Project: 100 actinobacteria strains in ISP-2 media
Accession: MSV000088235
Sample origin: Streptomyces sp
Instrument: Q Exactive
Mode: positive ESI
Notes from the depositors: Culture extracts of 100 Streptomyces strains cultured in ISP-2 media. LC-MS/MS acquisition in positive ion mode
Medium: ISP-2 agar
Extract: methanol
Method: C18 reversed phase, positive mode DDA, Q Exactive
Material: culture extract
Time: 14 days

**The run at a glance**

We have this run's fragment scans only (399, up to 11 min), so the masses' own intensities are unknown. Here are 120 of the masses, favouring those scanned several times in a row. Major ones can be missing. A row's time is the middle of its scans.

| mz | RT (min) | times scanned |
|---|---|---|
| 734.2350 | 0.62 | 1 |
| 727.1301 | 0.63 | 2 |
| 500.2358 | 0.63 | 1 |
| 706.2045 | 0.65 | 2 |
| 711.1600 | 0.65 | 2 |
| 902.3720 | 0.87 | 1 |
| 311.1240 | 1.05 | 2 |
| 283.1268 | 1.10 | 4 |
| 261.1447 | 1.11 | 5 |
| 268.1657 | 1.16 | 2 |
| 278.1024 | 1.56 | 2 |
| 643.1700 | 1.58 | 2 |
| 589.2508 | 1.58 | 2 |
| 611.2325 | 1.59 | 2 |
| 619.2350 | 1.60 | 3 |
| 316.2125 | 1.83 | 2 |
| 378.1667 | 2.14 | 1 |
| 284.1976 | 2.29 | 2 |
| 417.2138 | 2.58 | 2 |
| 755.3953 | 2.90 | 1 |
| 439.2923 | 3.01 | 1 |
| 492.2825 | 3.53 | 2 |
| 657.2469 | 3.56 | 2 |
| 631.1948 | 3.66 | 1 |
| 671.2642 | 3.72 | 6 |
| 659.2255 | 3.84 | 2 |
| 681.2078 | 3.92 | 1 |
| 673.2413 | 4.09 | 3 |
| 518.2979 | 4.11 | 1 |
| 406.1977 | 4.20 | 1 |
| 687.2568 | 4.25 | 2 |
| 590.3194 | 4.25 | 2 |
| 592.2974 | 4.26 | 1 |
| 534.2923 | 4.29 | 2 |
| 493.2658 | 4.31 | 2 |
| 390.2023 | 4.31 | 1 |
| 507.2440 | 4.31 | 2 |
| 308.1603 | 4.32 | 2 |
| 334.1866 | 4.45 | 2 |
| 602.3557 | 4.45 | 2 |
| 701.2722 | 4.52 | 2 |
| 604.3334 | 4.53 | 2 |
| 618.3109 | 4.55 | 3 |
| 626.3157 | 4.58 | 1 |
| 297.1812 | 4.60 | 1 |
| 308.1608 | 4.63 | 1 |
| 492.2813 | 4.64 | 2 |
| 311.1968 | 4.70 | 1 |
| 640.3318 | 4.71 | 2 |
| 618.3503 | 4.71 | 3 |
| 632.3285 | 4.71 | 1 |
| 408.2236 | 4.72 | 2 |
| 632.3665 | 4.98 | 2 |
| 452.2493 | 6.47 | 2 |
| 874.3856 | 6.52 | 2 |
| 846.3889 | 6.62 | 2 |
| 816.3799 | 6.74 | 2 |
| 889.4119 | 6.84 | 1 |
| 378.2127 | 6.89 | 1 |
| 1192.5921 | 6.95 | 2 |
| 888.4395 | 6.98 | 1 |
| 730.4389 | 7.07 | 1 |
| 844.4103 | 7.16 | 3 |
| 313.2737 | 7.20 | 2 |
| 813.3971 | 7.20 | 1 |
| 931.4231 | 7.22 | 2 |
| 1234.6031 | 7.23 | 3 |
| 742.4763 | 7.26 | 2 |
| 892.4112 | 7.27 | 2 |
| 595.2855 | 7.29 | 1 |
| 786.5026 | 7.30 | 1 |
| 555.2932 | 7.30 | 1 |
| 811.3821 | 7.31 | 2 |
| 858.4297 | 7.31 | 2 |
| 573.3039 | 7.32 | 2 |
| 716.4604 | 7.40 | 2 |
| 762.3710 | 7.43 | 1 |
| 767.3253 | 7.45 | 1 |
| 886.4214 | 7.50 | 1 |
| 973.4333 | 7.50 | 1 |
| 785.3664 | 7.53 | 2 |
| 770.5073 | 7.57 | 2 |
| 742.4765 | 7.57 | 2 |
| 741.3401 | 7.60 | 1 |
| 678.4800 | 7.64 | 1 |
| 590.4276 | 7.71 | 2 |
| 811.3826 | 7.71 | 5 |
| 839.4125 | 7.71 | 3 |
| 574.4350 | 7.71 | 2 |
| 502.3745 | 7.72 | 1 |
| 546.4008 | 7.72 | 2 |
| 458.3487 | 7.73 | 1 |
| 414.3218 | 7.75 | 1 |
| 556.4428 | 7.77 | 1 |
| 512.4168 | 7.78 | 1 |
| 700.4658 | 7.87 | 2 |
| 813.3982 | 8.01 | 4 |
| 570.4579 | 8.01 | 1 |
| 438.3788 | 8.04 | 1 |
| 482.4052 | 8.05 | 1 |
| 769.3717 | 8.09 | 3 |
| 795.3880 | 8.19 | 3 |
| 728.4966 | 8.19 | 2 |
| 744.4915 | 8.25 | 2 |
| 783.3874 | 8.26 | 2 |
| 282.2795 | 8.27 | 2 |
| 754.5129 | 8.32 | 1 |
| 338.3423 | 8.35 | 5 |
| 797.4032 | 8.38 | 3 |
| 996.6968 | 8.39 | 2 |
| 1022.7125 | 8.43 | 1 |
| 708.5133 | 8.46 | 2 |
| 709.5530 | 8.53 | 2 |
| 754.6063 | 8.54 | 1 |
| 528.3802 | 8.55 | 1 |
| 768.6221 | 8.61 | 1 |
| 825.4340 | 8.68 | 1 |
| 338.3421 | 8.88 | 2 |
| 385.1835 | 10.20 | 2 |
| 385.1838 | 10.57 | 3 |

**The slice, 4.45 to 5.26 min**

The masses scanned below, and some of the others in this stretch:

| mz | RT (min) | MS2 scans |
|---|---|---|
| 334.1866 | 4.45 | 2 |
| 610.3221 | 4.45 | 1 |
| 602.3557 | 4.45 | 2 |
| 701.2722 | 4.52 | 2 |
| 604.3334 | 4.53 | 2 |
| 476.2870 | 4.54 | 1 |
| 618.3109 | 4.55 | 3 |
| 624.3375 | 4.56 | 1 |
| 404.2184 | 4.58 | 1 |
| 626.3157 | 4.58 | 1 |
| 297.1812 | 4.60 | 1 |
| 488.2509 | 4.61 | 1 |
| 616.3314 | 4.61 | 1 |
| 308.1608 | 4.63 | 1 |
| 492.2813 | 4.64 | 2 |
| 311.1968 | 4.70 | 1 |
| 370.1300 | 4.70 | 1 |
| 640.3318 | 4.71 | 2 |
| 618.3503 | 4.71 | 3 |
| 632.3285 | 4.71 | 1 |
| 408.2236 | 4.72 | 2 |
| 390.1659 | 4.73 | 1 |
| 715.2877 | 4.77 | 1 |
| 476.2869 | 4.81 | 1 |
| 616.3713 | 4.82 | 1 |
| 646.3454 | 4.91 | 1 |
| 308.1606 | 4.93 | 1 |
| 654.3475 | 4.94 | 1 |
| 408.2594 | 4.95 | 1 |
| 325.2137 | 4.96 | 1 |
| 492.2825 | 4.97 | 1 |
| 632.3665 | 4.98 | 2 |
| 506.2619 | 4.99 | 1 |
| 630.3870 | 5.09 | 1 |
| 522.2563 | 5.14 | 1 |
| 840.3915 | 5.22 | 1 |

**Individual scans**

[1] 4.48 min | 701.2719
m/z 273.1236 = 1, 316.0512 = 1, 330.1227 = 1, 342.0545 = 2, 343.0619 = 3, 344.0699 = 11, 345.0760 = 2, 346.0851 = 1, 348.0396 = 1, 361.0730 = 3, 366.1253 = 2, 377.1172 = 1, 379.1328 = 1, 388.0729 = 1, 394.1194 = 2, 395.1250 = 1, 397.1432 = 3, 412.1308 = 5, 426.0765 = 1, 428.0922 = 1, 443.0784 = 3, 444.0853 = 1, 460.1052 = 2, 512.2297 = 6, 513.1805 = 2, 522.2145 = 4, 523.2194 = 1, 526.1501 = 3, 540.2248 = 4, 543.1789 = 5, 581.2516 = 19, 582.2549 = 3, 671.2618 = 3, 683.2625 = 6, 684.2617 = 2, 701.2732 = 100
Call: Neutral losses: H2O to 683.2625, CH2O to 671.2618. Tentative formulas, best first: C35H42FN2O12+ 0.45; C38H41N2O11+ 0.09. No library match.

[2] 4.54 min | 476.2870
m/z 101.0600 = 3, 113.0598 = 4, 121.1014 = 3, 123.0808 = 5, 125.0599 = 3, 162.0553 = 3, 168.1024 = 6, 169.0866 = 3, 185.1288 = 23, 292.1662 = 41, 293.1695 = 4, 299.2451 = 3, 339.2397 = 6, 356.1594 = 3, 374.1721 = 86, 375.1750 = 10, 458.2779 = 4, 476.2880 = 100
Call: Ion C24H38N5O5+, likely [M+H]+ of C24H37N5O5; structure open. Confidence 0.94.
Possible structures for C24H37N5O5 [M+H]+ (probability):
  NCCCCCNC(=O)CCC(=O)NCCCCCNC(=O)C1COC(c2ccccc2O)=N1 (in silico) 0.13
  other 0.87
Annotated peaks:
  476.2880 C24H38N5O5+ precursor
  458.2779 C24H36N5O4+ loss of H2O
  374.1721 C19H24N3O5+
  339.2397 C17H31N4O3+
  292.1662 C15H22N3O3+
  185.1288 C9H17N2O2+
  168.1024 C9H14NO2+
  123.0808 C8H11O+
  113.0598 C6H9O2+

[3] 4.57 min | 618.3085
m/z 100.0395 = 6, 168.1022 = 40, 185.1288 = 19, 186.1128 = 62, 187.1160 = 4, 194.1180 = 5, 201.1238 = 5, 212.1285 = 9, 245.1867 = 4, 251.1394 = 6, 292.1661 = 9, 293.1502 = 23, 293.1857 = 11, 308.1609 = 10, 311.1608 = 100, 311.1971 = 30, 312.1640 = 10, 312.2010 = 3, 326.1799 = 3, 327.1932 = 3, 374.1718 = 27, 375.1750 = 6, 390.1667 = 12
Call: Ion C30H44N5O9+, likely [M+H]+ of C30H43N5O9; structure open. Confidence 0.82.
Annotated peaks:
  390.1667 C19H24N3O6+
  374.1718 C19H24N3O5+
  311.1971 C16H27N2O4+
  311.1608 C15H23N2O5+
  308.1609 C15H22N3O4+
  293.1857 C16H25N2O3+
  293.1502 C15H21N2O4+
  292.1661 C15H22N3O3+
  251.1394 C13H19N2O3+
  212.1285 C11H18NO3+
  201.1238 C9H17N2O3+
  194.1180 C11H16NO2+
  186.1128 C9H16NO3+
  185.1288 C9H17N2O2+
  168.1022 C9H14NO2+
  100.0395 C4H6NO2+

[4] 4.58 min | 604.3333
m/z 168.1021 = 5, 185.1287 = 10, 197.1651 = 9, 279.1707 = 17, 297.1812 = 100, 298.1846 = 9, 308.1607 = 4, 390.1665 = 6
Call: Ion C30H46N5O8+, likely [M+H]+ of C30H45N5O8; structure open. This ion alone may not settle the call. Confidence 0.90.
Annotated peaks:
  390.1665 C19H24N3O6+
  308.1607 C15H22N3O4+
  297.1812 C15H25N2O4+
  279.1707 C15H23N2O3+
  197.1651 C11H21N2O+
  185.1287 C9H17N2O2+
  168.1021 C9H14NO2+

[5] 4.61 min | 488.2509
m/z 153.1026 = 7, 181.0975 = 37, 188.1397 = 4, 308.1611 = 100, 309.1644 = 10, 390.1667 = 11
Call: By mass alone: 153.1026 C8H13N2O+. Tentative formulas, best first: C24H34N5O6+ 0.15. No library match.

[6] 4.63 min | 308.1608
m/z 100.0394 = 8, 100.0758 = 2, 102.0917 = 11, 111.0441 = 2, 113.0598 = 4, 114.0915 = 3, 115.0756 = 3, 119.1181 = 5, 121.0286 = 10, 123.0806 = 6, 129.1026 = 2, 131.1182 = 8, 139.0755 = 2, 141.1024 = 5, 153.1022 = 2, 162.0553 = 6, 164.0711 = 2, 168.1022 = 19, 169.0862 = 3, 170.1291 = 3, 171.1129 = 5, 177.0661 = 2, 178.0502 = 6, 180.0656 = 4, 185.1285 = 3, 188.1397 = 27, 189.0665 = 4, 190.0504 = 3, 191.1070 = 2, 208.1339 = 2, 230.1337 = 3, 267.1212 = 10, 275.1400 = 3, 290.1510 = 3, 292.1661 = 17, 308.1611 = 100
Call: Best ion formula, uncertain: C15H22N3O4+. Confidence 0.82.
Annotated peaks:
  308.1611 C15H22N3O4+ precursor
  290.1510 C15H20N3O3+ loss of H2O
  267.1212 C12H17N3O4+•
  208.1339 C12H18NO2+
  191.1070 C12H15O2+
  190.0504 C10H8NO3+
  189.0665 C10H9N2O2+
  188.1397 C8H18N3O2+
  185.1285 C9H17N2O2+
  180.0656 C9H10NO3+
  178.0502 C9H8NO3+
  177.0661 C9H9N2O2+
  171.1129 C8H15N2O2+
  170.1291 C8H16N3O+
  169.0862 C9H13O3+
  168.1022 C9H14NO2+
  164.0711 C9H10NO2+
  162.0553 C9H8NO2+
  153.1022 C8H13N2O+
  141.1024 C7H13N2O+
  139.0755 C8H11O2+
  131.1182 C6H15N2O+
  129.1026 C6H13N2O+
  123.0806 C8H11O+
  121.0286 C7H5O2+
  119.1181 C5H15N2O+
  115.0756 C6H11O2+
  114.0915 C6H12NO+
  113.0598 C6H9O2+
  111.0441 C6H7O2+
  102.0917 C5H12NO+
  100.0758 C5H10NO+
  100.0394 C4H6NO2+

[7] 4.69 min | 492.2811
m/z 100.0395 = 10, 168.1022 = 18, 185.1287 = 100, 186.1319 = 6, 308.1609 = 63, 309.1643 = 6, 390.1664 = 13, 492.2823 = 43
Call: By mass alone: 100.0395 C4H6NO2+. No confident formula. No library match.

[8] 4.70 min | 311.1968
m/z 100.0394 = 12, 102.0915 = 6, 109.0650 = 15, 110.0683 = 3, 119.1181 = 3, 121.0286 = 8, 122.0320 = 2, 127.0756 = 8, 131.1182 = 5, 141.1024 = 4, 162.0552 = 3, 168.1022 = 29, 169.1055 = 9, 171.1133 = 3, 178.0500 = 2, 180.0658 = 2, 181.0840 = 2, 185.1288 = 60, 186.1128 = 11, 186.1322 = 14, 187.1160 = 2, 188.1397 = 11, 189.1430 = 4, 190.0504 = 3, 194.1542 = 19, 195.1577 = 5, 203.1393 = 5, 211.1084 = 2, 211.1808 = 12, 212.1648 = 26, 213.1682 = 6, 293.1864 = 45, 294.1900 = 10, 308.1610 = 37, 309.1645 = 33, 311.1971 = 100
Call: Best ion formula, uncertain: C16H27N2O4+. Confidence 0.60.
Annotated peaks:
  311.1971 C16H27N2O4+ precursor
  293.1864 C16H25N2O3+ loss of H2O
  212.1648 C12H22NO2+ loss of C4H5NO2
  211.1808 C12H23N2O+
  211.1084 C10H15N2O3+
  203.1393 C9H19N2O3+
  194.1542 C12H20NO+
  186.1128 C9H16NO3+
  185.1288 C9H17N2O2+
  171.1133 C8H15N2O2+
  168.1022 C9H14NO2+
  162.0552 C9H8NO2+
  141.1024 C7H13N2O+
  131.1182 C6H15N2O+
  127.0756 C7H11O2+
  121.0286 C7H5O2+
  119.1181 C5H15N2O+
  109.0650 C7H9O+
  102.0915 C5H12NO+
  100.0394 C4H6NO2+

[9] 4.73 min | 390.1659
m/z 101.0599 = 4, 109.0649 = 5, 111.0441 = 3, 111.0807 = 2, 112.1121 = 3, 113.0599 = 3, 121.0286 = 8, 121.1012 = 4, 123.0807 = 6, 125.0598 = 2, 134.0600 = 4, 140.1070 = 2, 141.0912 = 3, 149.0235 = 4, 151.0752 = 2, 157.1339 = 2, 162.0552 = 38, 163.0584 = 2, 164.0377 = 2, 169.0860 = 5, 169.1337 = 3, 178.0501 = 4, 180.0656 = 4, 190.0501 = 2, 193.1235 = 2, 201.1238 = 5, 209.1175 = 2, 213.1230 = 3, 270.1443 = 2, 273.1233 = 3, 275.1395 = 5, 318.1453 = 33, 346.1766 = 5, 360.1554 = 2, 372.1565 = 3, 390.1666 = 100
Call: Best ion formula, uncertain: C19H24N3O6+. Confidence 0.84.
Annotated peaks:
  390.1666 C19H24N3O6+ precursor
  372.1565 C19H22N3O5+ loss of H2O
  360.1554 C18H22N3O5+ loss of CH2O
  346.1766 C18H24N3O4+ loss of CO2
  318.1453 C16H20N3O4+ loss of C3H4O2
  275.1395 C15H19N2O3+
  273.1233 C15H17N2O3+
  270.1443 C12H20N3O4+
  213.1230 C10H17N2O3+
  209.1175 C12H17O3+
  201.1238 C9H17N2O3+
  190.0501 C10H8NO3+
  180.0656 C9H10NO3+
  178.0501 C9H8NO3+
  169.1337 C9H17N2O+
  169.0860 C9H13O3+
  162.0552 C9H8NO2+
  157.1339 C8H17N2O+
  151.0752 C9H11O2+
  149.0235 C8H5O3+
  141.0912 C8H13O2+
  140.1070 C8H14NO+
  134.0600 C8H8NO+
  125.0598 C7H9O2+
  123.0807 C8H11O+
  121.1012 C9H13+
  121.0286 C7H5O2+
  113.0599 C6H9O2+
  112.1121 C7H14N+
  111.0807 C7H11O+
  111.0441 C6H7O2+
  109.0649 C7H9O+
  101.0599 C5H9O2+

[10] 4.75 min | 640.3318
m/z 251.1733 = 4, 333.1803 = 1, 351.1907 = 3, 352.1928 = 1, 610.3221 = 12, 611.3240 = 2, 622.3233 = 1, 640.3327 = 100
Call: Ion C31H47N5NaO8+, likely [M+Na]+ of C31H47N5O8; structure open. Confidence 0.92.
Annotated peaks:
  640.3327 C31H47N5NaO8+ precursor
  622.3233 C31H45N5NaO7+ loss of H2O
  610.3221 C30H45N5NaO7+ loss of CH2O
  251.1733 C12H24N2NaO2+

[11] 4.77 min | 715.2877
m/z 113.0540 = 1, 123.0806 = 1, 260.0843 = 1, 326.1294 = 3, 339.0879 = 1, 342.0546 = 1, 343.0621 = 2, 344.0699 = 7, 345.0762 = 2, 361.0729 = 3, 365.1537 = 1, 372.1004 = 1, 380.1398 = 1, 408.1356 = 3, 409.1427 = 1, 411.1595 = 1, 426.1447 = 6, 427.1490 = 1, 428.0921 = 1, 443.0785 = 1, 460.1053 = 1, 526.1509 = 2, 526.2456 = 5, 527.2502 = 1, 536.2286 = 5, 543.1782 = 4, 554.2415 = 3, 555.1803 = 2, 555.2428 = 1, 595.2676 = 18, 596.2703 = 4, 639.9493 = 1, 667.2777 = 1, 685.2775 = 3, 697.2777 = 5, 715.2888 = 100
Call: Neutral losses: H2O to 697.2777, CH2O to 685.2775. By mass alone: 123.0806 C8H11O+. Tentative formulas, best first: C36H44FN2O12+ 0.43. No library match.

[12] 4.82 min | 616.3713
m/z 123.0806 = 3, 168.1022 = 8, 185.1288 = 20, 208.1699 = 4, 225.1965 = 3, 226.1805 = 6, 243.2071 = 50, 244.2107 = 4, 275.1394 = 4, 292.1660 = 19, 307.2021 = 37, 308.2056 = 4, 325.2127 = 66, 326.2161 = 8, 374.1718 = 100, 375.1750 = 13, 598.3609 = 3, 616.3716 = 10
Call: No confident formula. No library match.

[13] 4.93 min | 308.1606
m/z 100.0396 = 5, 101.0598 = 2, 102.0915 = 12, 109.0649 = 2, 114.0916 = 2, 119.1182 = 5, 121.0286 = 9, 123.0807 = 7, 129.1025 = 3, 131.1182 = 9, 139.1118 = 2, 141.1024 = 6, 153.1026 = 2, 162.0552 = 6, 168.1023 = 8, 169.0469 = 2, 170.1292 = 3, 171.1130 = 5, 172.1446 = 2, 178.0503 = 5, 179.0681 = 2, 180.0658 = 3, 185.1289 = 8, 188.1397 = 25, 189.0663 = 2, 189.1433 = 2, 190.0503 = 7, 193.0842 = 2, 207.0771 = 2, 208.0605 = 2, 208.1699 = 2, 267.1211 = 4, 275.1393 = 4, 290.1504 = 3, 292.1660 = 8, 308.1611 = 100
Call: Best ion formula, uncertain: C15H22N3O4+. Confidence 0.82.
Annotated peaks:
  308.1611 C15H22N3O4+ precursor
  290.1504 C15H20N3O3+ loss of H2O
  267.1211 C12H17N3O4+•
  208.1699 C13H22NO+ loss of C2N2O3
  208.0605 C10H10NO4+
  207.0771 C10H11N2O3+
  190.0503 C10H8NO3+
  189.0663 C10H9N2O2+
  188.1397 C8H18N3O2+
  185.1289 C9H17N2O2+
  180.0658 C9H10NO3+
  178.0503 C9H8NO3+
  172.1446 C8H18N3O+
  171.1130 C8H15N2O2+
  170.1292 C8H16N3O+
  168.1023 C9H14NO2+
  162.0552 C9H8NO2+
  153.1026 C8H13N2O+
  141.1024 C7H13N2O+
  139.1118 C9H15O+
  131.1182 C6H15N2O+
  129.1025 C6H13N2O+
  123.0807 C8H11O+
  121.0286 C7H5O2+
  119.1182 C5H15N2O+
  114.0916 C6H12NO+
  109.0649 C7H9O+
  102.0915 C5H12NO+
  101.0598 C5H9O2+
  100.0396 C4H6NO2+

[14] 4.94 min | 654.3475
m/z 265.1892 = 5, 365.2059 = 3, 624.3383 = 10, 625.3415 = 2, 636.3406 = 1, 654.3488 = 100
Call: Best ion formula, uncertain: C32H49N5NaO8+. Confidence 0.57.
Annotated peaks:
  654.3488 C32H49N5NaO8+ precursor
  624.3383 C31H47N5NaO7+ loss of CH2O
  265.1892 C13H26N2NaO2+

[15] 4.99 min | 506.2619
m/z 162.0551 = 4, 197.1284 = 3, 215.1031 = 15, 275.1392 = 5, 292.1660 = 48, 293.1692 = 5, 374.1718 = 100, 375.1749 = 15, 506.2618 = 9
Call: No confident formula. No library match.

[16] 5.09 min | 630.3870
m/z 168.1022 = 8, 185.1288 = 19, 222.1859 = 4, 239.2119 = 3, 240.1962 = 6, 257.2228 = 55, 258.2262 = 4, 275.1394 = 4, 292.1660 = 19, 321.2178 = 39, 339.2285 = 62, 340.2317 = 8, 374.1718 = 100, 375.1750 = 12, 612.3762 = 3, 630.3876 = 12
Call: No confident formula. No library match.

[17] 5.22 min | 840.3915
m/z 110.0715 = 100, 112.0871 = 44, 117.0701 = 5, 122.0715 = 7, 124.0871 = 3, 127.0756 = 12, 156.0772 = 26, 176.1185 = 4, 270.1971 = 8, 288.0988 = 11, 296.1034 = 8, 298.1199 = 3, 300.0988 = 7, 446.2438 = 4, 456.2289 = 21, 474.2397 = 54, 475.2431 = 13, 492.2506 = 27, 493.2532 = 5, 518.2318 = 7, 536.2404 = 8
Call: By mass alone: 127.0756 C7H11O2+, 117.0701 C9H9+. No confident formula. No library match.

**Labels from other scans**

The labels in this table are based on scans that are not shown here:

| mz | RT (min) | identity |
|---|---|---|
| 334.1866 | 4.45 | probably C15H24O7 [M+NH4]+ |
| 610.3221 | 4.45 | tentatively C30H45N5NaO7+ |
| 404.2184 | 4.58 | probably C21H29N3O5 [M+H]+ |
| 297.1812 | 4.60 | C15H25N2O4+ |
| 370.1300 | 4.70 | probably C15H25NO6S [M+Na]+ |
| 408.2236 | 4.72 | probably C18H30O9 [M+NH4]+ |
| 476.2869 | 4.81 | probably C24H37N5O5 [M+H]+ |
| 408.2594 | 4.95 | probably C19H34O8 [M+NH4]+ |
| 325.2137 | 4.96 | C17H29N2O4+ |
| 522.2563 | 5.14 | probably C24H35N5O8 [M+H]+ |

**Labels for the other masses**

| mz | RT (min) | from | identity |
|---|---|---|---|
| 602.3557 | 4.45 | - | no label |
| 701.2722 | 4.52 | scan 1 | no label |
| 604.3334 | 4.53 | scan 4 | probably C30H45N5O8 [M+H]+ |
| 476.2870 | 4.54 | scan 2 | probably C24H37N5O5 [M+H]+ |
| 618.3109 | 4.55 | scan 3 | probably C30H43N5O9 [M+H]+ |
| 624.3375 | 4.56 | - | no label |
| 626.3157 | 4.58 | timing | probably [M+Na]+ of the molecule that gives 604.3334 (C30H45N5O8) |
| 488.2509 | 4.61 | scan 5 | no label |
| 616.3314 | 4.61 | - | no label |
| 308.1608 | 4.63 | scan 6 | tentatively C15H22N3O4+ |
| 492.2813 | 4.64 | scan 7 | no label |
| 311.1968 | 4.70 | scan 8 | tentatively C16H27N2O4+ |
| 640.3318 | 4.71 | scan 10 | probably C31H47N5O8 [M+Na]+ |
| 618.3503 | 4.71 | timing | probably [M+H]+ of the molecule that gives 640.3318 (C31H47N5O8) |
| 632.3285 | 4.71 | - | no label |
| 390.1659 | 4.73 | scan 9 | tentatively C19H24N3O6+ |
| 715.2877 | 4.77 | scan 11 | no label |
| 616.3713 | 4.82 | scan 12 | no label |
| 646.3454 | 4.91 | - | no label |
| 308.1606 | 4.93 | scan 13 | tentatively C15H22N3O4+ |
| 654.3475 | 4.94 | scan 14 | tentatively C32H49N5NaO8+ |
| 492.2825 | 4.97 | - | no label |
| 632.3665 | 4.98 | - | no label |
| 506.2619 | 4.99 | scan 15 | no label |
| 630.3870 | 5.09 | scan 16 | no label |
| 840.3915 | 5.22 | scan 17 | no label |

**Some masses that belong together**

- At 4.53 min, 2 masses probably come from one molecule, C30H45N5O8: 604.3334 [M+H]+ and 626.3157 [M+Na]+.
- At 4.71 min, 2 masses probably come from one molecule, C31H47N5O8: 640.3318 [M+Na]+ and 618.3503 [M+H]+.